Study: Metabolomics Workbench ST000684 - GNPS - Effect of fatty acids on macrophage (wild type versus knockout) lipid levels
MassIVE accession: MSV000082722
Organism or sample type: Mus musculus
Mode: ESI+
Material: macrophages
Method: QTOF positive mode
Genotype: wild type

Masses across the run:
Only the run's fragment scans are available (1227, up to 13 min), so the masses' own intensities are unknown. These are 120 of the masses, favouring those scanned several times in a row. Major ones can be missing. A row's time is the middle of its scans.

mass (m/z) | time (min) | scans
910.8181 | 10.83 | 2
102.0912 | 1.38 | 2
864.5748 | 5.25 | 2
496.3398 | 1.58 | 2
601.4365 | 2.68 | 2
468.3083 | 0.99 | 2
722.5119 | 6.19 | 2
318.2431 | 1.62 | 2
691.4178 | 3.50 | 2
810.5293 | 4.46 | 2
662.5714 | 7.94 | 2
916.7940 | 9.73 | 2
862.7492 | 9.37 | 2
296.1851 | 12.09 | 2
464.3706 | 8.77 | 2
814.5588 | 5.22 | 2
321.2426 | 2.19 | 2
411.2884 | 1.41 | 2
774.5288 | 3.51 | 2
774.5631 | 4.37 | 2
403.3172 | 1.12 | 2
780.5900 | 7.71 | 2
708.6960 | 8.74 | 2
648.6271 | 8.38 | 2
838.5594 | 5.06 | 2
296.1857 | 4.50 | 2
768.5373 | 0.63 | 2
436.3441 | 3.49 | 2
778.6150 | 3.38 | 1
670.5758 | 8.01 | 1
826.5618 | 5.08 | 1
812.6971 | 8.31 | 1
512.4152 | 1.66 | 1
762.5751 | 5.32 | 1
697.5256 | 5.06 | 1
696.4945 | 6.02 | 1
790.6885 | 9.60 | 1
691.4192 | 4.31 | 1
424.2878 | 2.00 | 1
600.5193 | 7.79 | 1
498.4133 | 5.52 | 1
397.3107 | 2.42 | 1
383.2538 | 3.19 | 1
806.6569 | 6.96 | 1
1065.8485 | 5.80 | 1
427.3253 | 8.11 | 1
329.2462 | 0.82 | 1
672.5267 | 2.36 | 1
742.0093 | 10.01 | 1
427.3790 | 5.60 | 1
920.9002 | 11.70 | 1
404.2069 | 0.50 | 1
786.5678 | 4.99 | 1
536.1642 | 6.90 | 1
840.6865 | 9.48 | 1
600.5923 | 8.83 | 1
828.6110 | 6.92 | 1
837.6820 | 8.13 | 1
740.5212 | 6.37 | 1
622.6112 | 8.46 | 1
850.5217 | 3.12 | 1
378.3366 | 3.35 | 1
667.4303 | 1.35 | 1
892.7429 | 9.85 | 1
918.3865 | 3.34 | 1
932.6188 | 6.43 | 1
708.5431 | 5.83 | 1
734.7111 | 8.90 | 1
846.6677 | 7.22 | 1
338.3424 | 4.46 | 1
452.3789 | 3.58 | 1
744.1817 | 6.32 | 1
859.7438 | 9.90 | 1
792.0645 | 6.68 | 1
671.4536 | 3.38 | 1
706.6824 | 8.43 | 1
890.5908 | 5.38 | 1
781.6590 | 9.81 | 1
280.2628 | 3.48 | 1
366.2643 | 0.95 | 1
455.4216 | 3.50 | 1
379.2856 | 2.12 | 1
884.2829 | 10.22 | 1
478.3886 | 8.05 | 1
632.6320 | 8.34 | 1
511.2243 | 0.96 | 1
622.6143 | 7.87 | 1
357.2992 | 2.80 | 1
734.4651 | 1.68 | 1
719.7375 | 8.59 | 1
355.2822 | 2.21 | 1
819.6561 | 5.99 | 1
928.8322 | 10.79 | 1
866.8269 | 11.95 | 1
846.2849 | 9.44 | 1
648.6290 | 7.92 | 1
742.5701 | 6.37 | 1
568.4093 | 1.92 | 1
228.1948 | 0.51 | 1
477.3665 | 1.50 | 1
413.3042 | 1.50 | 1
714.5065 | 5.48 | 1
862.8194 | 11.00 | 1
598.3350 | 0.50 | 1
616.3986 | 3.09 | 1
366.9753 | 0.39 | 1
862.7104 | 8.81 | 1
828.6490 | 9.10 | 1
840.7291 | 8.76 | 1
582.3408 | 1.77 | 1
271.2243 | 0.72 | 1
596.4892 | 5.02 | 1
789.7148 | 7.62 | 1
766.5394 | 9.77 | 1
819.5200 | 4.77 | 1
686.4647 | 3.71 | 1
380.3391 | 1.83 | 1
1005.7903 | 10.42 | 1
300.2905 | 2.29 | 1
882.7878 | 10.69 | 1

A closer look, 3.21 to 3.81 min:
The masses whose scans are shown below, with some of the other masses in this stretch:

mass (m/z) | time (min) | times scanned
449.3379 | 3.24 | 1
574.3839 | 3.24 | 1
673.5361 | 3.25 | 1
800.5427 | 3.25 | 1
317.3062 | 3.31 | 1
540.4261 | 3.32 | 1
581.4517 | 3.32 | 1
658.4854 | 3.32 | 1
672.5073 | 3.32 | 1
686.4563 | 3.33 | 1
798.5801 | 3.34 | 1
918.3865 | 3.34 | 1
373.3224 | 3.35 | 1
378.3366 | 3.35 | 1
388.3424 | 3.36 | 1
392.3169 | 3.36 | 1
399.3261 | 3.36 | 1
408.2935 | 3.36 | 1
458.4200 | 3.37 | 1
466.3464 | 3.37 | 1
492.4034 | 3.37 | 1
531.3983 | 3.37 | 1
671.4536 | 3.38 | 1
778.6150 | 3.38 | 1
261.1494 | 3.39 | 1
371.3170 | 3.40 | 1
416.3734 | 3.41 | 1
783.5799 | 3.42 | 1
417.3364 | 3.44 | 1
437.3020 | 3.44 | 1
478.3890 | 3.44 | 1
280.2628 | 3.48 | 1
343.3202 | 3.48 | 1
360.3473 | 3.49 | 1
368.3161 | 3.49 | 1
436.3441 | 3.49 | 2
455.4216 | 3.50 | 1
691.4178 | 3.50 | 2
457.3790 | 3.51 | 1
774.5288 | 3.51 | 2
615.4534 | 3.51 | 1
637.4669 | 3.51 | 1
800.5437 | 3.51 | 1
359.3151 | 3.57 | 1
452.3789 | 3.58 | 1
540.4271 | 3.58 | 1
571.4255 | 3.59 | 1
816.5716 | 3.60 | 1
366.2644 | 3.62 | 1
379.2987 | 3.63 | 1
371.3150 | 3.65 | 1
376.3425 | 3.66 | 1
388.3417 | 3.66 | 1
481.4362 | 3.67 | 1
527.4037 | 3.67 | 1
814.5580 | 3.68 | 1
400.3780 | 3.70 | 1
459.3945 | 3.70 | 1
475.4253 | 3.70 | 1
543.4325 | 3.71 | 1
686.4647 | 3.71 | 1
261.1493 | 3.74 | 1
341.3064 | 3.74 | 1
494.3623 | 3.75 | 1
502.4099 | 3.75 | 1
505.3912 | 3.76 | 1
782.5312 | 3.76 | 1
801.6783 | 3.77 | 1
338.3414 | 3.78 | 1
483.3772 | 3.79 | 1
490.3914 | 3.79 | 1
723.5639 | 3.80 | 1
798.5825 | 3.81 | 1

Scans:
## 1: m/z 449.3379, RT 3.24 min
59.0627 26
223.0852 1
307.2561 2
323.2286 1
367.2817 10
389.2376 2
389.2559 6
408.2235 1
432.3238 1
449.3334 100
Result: Best ion formula, uncertain: C26H45N2O4+. This ion alone may not settle the call.

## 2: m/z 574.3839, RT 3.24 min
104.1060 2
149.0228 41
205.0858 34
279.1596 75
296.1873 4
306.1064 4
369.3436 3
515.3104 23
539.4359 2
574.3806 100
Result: Ion C28H58NNaO7P+, likely [M+Na]+ of C28H58NO7P; structure open. Confidence 0.77.
Fragment ions:
  149.0228 C8H5O3+
  205.0858 C12H13O3+
  279.1596 C16H23O4+
  306.1064 C10H22NNaO6P+
  515.3104 C25H49NaO7P+ (loss of C3H9N)
  574.3806 C28H58NNaO7P+ (precursor)

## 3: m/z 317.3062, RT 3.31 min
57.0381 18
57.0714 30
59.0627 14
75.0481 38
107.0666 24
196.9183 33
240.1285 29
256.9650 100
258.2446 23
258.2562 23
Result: Unknown.

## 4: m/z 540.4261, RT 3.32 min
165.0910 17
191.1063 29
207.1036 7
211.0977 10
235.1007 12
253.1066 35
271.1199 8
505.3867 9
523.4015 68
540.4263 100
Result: Best ion formula, uncertain: C31H58NO6+. Confidence 0.69.
Fragment ions:
  165.0910 C10H13O2+
  191.1063 C12H15O2+
  211.0977 C11H15O4+
  253.1066 C13H17O5+
  505.3867 C31H53O5+ (loss of H2O + NH3)
  523.4015 C31H55O6+ (loss of NH3)
  540.4263 C31H58NO6+ (precursor)

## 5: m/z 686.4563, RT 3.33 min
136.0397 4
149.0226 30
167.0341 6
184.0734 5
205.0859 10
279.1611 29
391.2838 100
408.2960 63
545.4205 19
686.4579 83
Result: Best ion formula, uncertain: C40H64NO8+. This ion alone may not settle the call. Confidence 0.56.
Fragment ions:
  149.0226 C8H5O3+
  167.0341 C8H7O4+
  205.0859 C12H13O3+
  279.1611 C19H21NO+•
  391.2838 C24H39O4+
  408.2960 C20H42NO7+
  545.4205 C34H57O5+
  686.4579 C40H64NO8+ (precursor)

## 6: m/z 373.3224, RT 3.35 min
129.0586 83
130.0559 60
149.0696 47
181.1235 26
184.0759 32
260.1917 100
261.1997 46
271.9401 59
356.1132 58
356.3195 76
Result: Unassigned.

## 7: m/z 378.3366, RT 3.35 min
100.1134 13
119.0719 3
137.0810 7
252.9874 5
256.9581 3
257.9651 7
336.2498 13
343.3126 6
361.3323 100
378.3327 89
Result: Formula candidates: C24H44NO2+, score 0.37.

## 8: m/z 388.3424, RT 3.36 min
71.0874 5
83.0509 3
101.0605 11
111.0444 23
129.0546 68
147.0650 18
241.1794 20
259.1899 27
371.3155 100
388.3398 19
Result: The ion is C22H46NO4+. Confidence 1.00.
Fragment ions:
  101.0605 C5H9O2+
  111.0444 C6H7O2+
  129.0546 C6H9O3+
  147.0650 C6H11O4+
  259.1899 C14H27O4+
  371.3155 C22H43O4+ (loss of NH3)
  388.3398 C22H46NO4+ (precursor)

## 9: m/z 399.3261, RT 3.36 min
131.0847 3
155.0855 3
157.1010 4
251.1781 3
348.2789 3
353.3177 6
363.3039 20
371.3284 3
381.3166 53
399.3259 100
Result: The ion is C27H43O2+. Confidence 0.99.
Fragment ions:
  131.0847 C10H11+
  155.0855 C12H11+
  157.1010 C12H13+
  353.3177 C26H41+ (loss of CH2O2)
  363.3039 C27H39+ (loss of 2 H2O)
  371.3284 C26H43O+ (loss of CO)
  381.3166 C27H41O+ (loss of H2O)
  399.3259 C27H43O2+ (precursor)

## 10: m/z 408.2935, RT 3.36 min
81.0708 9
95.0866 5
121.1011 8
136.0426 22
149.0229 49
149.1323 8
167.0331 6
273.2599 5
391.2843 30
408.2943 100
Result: Best ion formula, uncertain: C24H42NO2S+.

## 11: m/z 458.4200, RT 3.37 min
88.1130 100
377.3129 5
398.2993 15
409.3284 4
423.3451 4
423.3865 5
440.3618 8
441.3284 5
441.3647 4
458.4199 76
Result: Best ion formula, uncertain: C27H56NO4+. A better scan would help confirm this. Confidence 0.76.
Fragment ions:
  88.1130 C5H14N+
  458.4199 C27H56NO4+ (precursor)

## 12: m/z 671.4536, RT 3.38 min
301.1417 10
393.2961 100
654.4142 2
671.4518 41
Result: Best ion formula, uncertain: C38H64NaO8+. A better scan would help confirm this. Confidence 0.69.
Fragment ions:
  393.2961 C22H42NaO4+
  671.4518 C38H64NaO8+ (precursor)

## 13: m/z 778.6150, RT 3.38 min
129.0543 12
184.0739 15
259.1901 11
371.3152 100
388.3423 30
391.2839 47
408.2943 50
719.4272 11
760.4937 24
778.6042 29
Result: Best ion formula, uncertain: C46H84NO8+. This ion alone may not settle the call. Confidence 0.71.
Fragment ions:
  129.0543 C6H9O3+
  259.1901 C14H27O4+
  371.3152 C22H43O4+
  388.3423 C22H46NO4+
  391.2839 C24H39O4+
  408.2943 C20H42NO7+

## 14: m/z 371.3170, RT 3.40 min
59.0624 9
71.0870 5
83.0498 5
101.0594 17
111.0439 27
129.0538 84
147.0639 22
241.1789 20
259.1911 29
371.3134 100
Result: The ion is C22H43O4+. Confidence 1.00.
Fragment ions:
  83.0498 C5H7O+
  101.0594 C5H9O2+
  111.0439 C6H7O2+
  129.0538 C6H9O3+
  241.1789 C14H25O3+
  259.1911 C14H27O4+
  371.3134 C22H43O4+ (precursor)

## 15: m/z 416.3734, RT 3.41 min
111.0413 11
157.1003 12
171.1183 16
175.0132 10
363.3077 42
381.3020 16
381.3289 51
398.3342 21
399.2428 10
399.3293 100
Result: The ion is C24H50NO4+. A better scan would help confirm this. Much of the strong signal is not assigned to this ion.

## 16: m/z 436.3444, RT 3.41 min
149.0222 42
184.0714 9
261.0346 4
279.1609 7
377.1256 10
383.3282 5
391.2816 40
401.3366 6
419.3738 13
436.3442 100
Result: Best ion formula, uncertain: C26H46NO4+. A better scan would help confirm this. Confidence 0.68.
Fragment ions:
  149.0222 C8H5O3+
  279.1609 C16H23O4+
  391.2816 C24H39O4+ (loss of C2H7N)
  436.3442 C26H46NO4+ (precursor)

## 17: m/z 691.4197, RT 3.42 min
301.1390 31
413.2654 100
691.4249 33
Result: Best ion formula, uncertain: C40H60NaO8+. A better scan would help confirm this. Confidence 0.90.
Fragment ions:
  301.1390 C16H22NaO4+
  691.4249 C40H60NaO8+ (precursor)

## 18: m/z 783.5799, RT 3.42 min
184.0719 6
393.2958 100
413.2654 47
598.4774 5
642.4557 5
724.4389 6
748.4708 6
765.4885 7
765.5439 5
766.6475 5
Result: Ion C46H80NaO8+, likely [M+Na]+ of C46H80O8; structure open. Confidence 0.80.
Fragment ions:
  393.2958 C22H42NaO4+

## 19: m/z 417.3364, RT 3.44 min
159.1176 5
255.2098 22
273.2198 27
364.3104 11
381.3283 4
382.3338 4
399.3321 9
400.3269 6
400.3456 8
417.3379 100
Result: Ion C27H45O3+, likely [M+H]+ of C27H44O3; structure open. Confidence 0.81.
Fragment ions:
  159.1176 C12H15+
  255.2098 C19H27+
  273.2198 C19H29O+
  364.3104 C27H40+•
  417.3379 C27H45O3+ (precursor)
Ranked candidates for C27H44O3 [M+H]+:
  CC1CCC2(OC1)OC1CC3C4CCC5CCC(O)CC5(C)C4CCC3(C)C1C2C: 15%
  Tigogenin, CC1CCC2(OC1)OC1CC3C4CCC5CC(O)CCC5(C)C4CCC3(C)C1C2C: 14%
  CC1=C(CCC(C)CO)OC2CC3C4CCC5CC(O)CCC5(C)C4CCC3(C)C12: 7%
  CC1CCC2(OC1)OC1CC3C4CCC5C(O)CCCC5(C)C4CCC3(C)C1C2C: 6%
  CC1CCC2(OC1)OC1CC3C4CCC5CCCCC5(CO)C4CCC3(C)C1C2C: 4%
  not listed: 54%

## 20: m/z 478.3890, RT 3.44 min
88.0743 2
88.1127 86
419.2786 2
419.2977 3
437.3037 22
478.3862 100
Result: Fragments with one fitting formula: 88.1127 C5H14N+. Formula candidates: C29H52NO4+, score 0.45.

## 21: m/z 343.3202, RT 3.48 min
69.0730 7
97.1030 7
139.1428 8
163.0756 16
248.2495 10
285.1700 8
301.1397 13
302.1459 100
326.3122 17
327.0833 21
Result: Unknown.

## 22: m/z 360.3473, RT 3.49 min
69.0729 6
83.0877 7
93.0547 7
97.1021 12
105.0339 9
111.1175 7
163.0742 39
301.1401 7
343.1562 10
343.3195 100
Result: Tentatively the lipid MG O-18:1 (C21H42O3, [M+NH4]+). Confidence 0.66.
Fragment ions:
  93.0547 C3H9O3+
  97.1021 C7H13+
  111.1175 C8H15+
  343.3195 C21H43O3+ (loss of NH3)

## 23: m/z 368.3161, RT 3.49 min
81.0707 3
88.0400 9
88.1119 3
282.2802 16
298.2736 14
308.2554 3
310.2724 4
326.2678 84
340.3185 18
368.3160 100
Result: The ion is C22H42NO3+. Confidence 0.98.
Fragment ions:
  88.0400 C3H6NO2+
  282.2802 C18H36NO+ (loss of C4H6O2)
  298.2736 C18H36NO2+ (loss of C4H6O)
  310.2724 C19H36NO2+ (loss of C3H6O)
  326.2678 C19H36NO3+ (loss of C3H6)
  340.3185 C21H42NO2+ (loss of CO)
  368.3160 C22H42NO3+ (precursor)

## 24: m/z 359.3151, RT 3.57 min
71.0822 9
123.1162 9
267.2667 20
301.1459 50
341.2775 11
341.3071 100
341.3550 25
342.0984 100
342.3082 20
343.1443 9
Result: Tentatively the lipid MG 18:0 (C21H42O4, [M+H]+).

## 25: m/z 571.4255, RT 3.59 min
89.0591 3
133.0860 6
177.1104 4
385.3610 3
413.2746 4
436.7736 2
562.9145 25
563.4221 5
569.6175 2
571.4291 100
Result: Fragments with one fitting formula: 89.0591 C4H9O2+.

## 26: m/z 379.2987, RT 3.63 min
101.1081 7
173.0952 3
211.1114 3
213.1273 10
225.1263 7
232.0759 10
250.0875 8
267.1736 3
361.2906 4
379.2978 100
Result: Fragments with one fitting formula: 101.1081 C5H13N2+.

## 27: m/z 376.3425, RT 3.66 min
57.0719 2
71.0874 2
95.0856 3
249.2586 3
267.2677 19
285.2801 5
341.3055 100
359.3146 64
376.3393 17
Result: Ion C21H46NO4+, likely [M+NH4]+ of C21H42O4; structure open. Confidence 1.00. Likely class: Glycerolipids.
Fragment ions:
  267.2677 C18H35O+
  285.2801 C18H37O2+ (loss of C3H9NO2)
  341.3055 C21H41O3+ (loss of H2O + NH3)
  359.3146 C21H43O4+ (loss of NH3)
  376.3393 C21H46NO4+ (precursor)

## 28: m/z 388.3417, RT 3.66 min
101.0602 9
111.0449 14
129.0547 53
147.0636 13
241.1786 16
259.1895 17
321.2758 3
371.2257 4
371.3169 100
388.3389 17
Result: [M+NH4]+ of C22H42O4, probably Di(2-ethylhexyl) adipate, CCCCC(CC)COC(=O)CCCCC(=O)OCC(CC)CCCC. Confidence 0.84.
Fragment ions:
  101.0602 C5H9O2+
  111.0449 C6H7O2+
  129.0547 C6H9O3+
  259.1895 C14H27O4+ (*OC(=O)CCCCC(=O)OCC(CC)CCCC)
  371.3169 C22H43O4+ (loss of NH3)
  388.3389 C22H46NO4+ (precursor)
Ranked candidates for C22H42O4 [M+NH4]+:
  Di(2-ethylhexyl) adipate, CCCCC(CC)COC(=O)CCCCC(=O)OCC(CC)CCCC: 84%
  Dioctyl adipate, CCCCCCCCOC(=O)CCCCC(=O)OCCCCCCCC: 7%
  not listed: 9%

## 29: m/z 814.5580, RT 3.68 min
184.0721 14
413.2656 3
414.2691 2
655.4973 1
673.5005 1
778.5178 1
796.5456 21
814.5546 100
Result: Best ion formula, uncertain: C44H81NO10P+. Confidence 0.83.
Fragment ions:
  184.0721 C5H15NO4P+
  655.4973 C41H67O6+
  796.5456 C44H79NO9P+ (loss of H2O)
  814.5546 C44H81NO10P+ (precursor)

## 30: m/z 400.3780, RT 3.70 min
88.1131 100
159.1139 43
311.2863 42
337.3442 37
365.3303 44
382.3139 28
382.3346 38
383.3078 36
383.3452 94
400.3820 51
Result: Best ion formula, uncertain: C24H50NO3+.

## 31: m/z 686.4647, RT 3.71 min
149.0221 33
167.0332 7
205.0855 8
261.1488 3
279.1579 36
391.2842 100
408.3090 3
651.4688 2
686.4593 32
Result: Best ion formula, uncertain: C40H64NO8+. This ion alone may not settle the call. Confidence 0.77.
Fragment ions:
  149.0221 C8H5O3+
  167.0332 C8H7O4+
  205.0855 C12H13O3+
  279.1579 C16H23O4+
  391.2842 C24H39O4+
  686.4593 C40H64NO8+ (precursor)

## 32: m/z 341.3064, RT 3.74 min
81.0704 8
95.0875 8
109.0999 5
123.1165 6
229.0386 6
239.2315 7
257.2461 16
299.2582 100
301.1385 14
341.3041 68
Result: Best ion formula, uncertain: C21H41O3+. A better scan would help confirm this. Confidence 0.78.
Fragment ions:
  81.0704 C6H9+
  123.1165 C9H15+
  257.2461 C16H33O2+ (loss of C5H8O)
  299.2582 C18H35O3+ (loss of C3H6)
  341.3041 C21H41O3+ (precursor)

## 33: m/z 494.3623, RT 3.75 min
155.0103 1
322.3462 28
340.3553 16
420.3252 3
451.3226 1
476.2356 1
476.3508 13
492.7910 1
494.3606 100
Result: [M+H]+ of LPE O-20:1, C25H52NO6P. Confidence 0.91.
Fragment ions:
  322.3462 C22H44N+
  340.3553 C22H46NO+
  420.3252 C22H47NO4P+ (loss of C3H6O2)
  476.3508 C25H51NO5P+ (loss of H2O)
  494.3606 C25H53NO6P+ (precursor)

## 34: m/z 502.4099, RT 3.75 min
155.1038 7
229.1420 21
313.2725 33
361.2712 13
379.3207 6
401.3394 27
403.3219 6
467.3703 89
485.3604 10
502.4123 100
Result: Best ion formula, uncertain: C28H56NO6+.
Fragment ions:
  229.1420 C12H21O4+
  313.2725 C19H37O3+
  401.3394 C27H45O2+
  403.3219 C26H43O3+
  467.3703 C28H51O5+ (loss of H2O + NH3)
  502.4123 C28H56NO6+ (precursor)

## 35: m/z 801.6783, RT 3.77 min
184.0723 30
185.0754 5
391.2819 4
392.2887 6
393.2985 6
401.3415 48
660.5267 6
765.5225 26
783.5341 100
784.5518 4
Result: Best ion formula, uncertain: C54H89O4+. This ion alone may not settle the call.

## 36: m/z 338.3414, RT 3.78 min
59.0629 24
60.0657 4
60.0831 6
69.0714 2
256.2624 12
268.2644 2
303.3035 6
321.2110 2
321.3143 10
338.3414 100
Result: The ion is C22H44NO+.

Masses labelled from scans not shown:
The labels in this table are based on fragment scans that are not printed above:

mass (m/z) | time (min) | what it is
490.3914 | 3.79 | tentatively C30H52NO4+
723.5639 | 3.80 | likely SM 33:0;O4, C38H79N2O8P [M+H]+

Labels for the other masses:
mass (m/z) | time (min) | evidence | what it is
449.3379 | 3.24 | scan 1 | tentatively C26H45N2O4+
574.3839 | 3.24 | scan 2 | probably C28H58NO7P [M+Na]+
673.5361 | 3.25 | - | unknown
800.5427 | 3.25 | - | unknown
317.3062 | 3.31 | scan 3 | unknown
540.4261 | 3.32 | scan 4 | tentatively C31H58NO6+
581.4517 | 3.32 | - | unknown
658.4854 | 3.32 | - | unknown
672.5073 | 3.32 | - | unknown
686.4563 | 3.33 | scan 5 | tentatively C40H64NO8+
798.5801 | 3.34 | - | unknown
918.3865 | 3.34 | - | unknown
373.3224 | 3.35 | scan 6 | unknown
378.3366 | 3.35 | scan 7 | unknown
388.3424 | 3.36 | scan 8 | C22H46NO4+
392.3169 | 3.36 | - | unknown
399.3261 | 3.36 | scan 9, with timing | probably [M+H-H2O]+ of the molecule that gives 417.3364 (C27H44O3)
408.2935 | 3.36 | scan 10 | tentatively C24H42NO2S+
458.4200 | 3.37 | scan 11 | tentatively C27H56NO4+
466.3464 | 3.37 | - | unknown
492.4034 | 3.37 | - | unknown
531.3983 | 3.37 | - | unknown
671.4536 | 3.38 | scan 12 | tentatively C38H64NaO8+
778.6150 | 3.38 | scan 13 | tentatively C46H84NO8+
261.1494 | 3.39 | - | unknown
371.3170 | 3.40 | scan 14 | C22H43O4+
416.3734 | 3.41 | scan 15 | probably C24H50NO4+ (the spectrum may be mixed)
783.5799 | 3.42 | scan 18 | probably C46H80O8 [M+Na]+
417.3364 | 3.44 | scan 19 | probably C27H44O3 [M+H]+
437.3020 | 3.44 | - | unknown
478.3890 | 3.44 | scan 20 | unknown
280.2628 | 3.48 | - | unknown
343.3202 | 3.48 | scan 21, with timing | probably [M+H]+ of the molecule that gives 360.3473 (tentatively MG O-18:1)
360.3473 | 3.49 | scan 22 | tentatively MG O-18:1, C21H42O3 [M+NH4]+
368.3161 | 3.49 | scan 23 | C22H42NO3+
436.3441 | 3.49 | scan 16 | tentatively C26H46NO4+
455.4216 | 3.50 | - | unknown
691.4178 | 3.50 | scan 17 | tentatively C40H60NaO8+
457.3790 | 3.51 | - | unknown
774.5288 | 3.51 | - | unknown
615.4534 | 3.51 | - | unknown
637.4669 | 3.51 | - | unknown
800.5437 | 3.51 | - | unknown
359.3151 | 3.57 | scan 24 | tentatively MG 18:0, C21H42O4 [M+H]+
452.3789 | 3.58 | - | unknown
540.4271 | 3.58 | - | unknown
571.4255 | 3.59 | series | probably a PEG-type polymer or detergent, in a series 44.026 Da apart in neutral mass
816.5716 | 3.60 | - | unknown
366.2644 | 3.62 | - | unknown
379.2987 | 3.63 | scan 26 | unknown
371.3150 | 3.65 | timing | probably [M+H]+ of the molecule that gives 388.3417 (likely Di(2-ethylhexyl) adipate), usually a lab contaminant
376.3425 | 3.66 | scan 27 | probably C21H42O4 [M+NH4]+
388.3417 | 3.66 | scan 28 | likely Di(2-ethylhexyl) adipate, C22H42O4 [M+NH4]+, usually a lab contaminant
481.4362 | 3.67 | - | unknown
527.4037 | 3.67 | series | probably a PEG-type polymer or detergent, in a series 44.026 Da apart in neutral mass
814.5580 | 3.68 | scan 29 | tentatively C44H81NO10P+
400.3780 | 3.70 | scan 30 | tentatively C24H50NO3+
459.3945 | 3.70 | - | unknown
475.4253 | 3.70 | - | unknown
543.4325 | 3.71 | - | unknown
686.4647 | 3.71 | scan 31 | tentatively C40H64NO8+
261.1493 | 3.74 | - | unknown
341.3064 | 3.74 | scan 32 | tentatively C21H41O3+
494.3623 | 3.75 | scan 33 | LPE O-20:1, C25H52NO6P [M+H]+
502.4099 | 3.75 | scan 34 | tentatively C28H56NO6+
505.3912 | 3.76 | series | probably a PEG-type polymer or detergent, in a series 44.026 Da apart in neutral mass
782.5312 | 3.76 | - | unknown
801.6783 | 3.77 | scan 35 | tentatively C54H89O4+
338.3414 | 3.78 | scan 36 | probably C22H44NO+
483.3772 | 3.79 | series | probably a PEG-type polymer or detergent, in a series 44.026 Da apart in neutral mass
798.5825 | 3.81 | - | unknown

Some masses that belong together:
- At 3.44 min, 2 masses probably come from one molecule, C27H44O3: 417.3364 [M+H]+ and 399.3261 [M+H-H2O]+.
- At 3.49 min, 2 masses probably come from one molecule, tentatively MG O-18:1 (C21H42O3): 360.3473 [M+NH4]+ and 343.3202 [M+H]+.
- At 3.66 min, 2 masses probably come from one molecule, likely Di(2-ethylhexyl) adipate (C22H42O4), usually a lab contaminant: 388.3417 [M+NH4]+ and 371.3150 [M+H]+.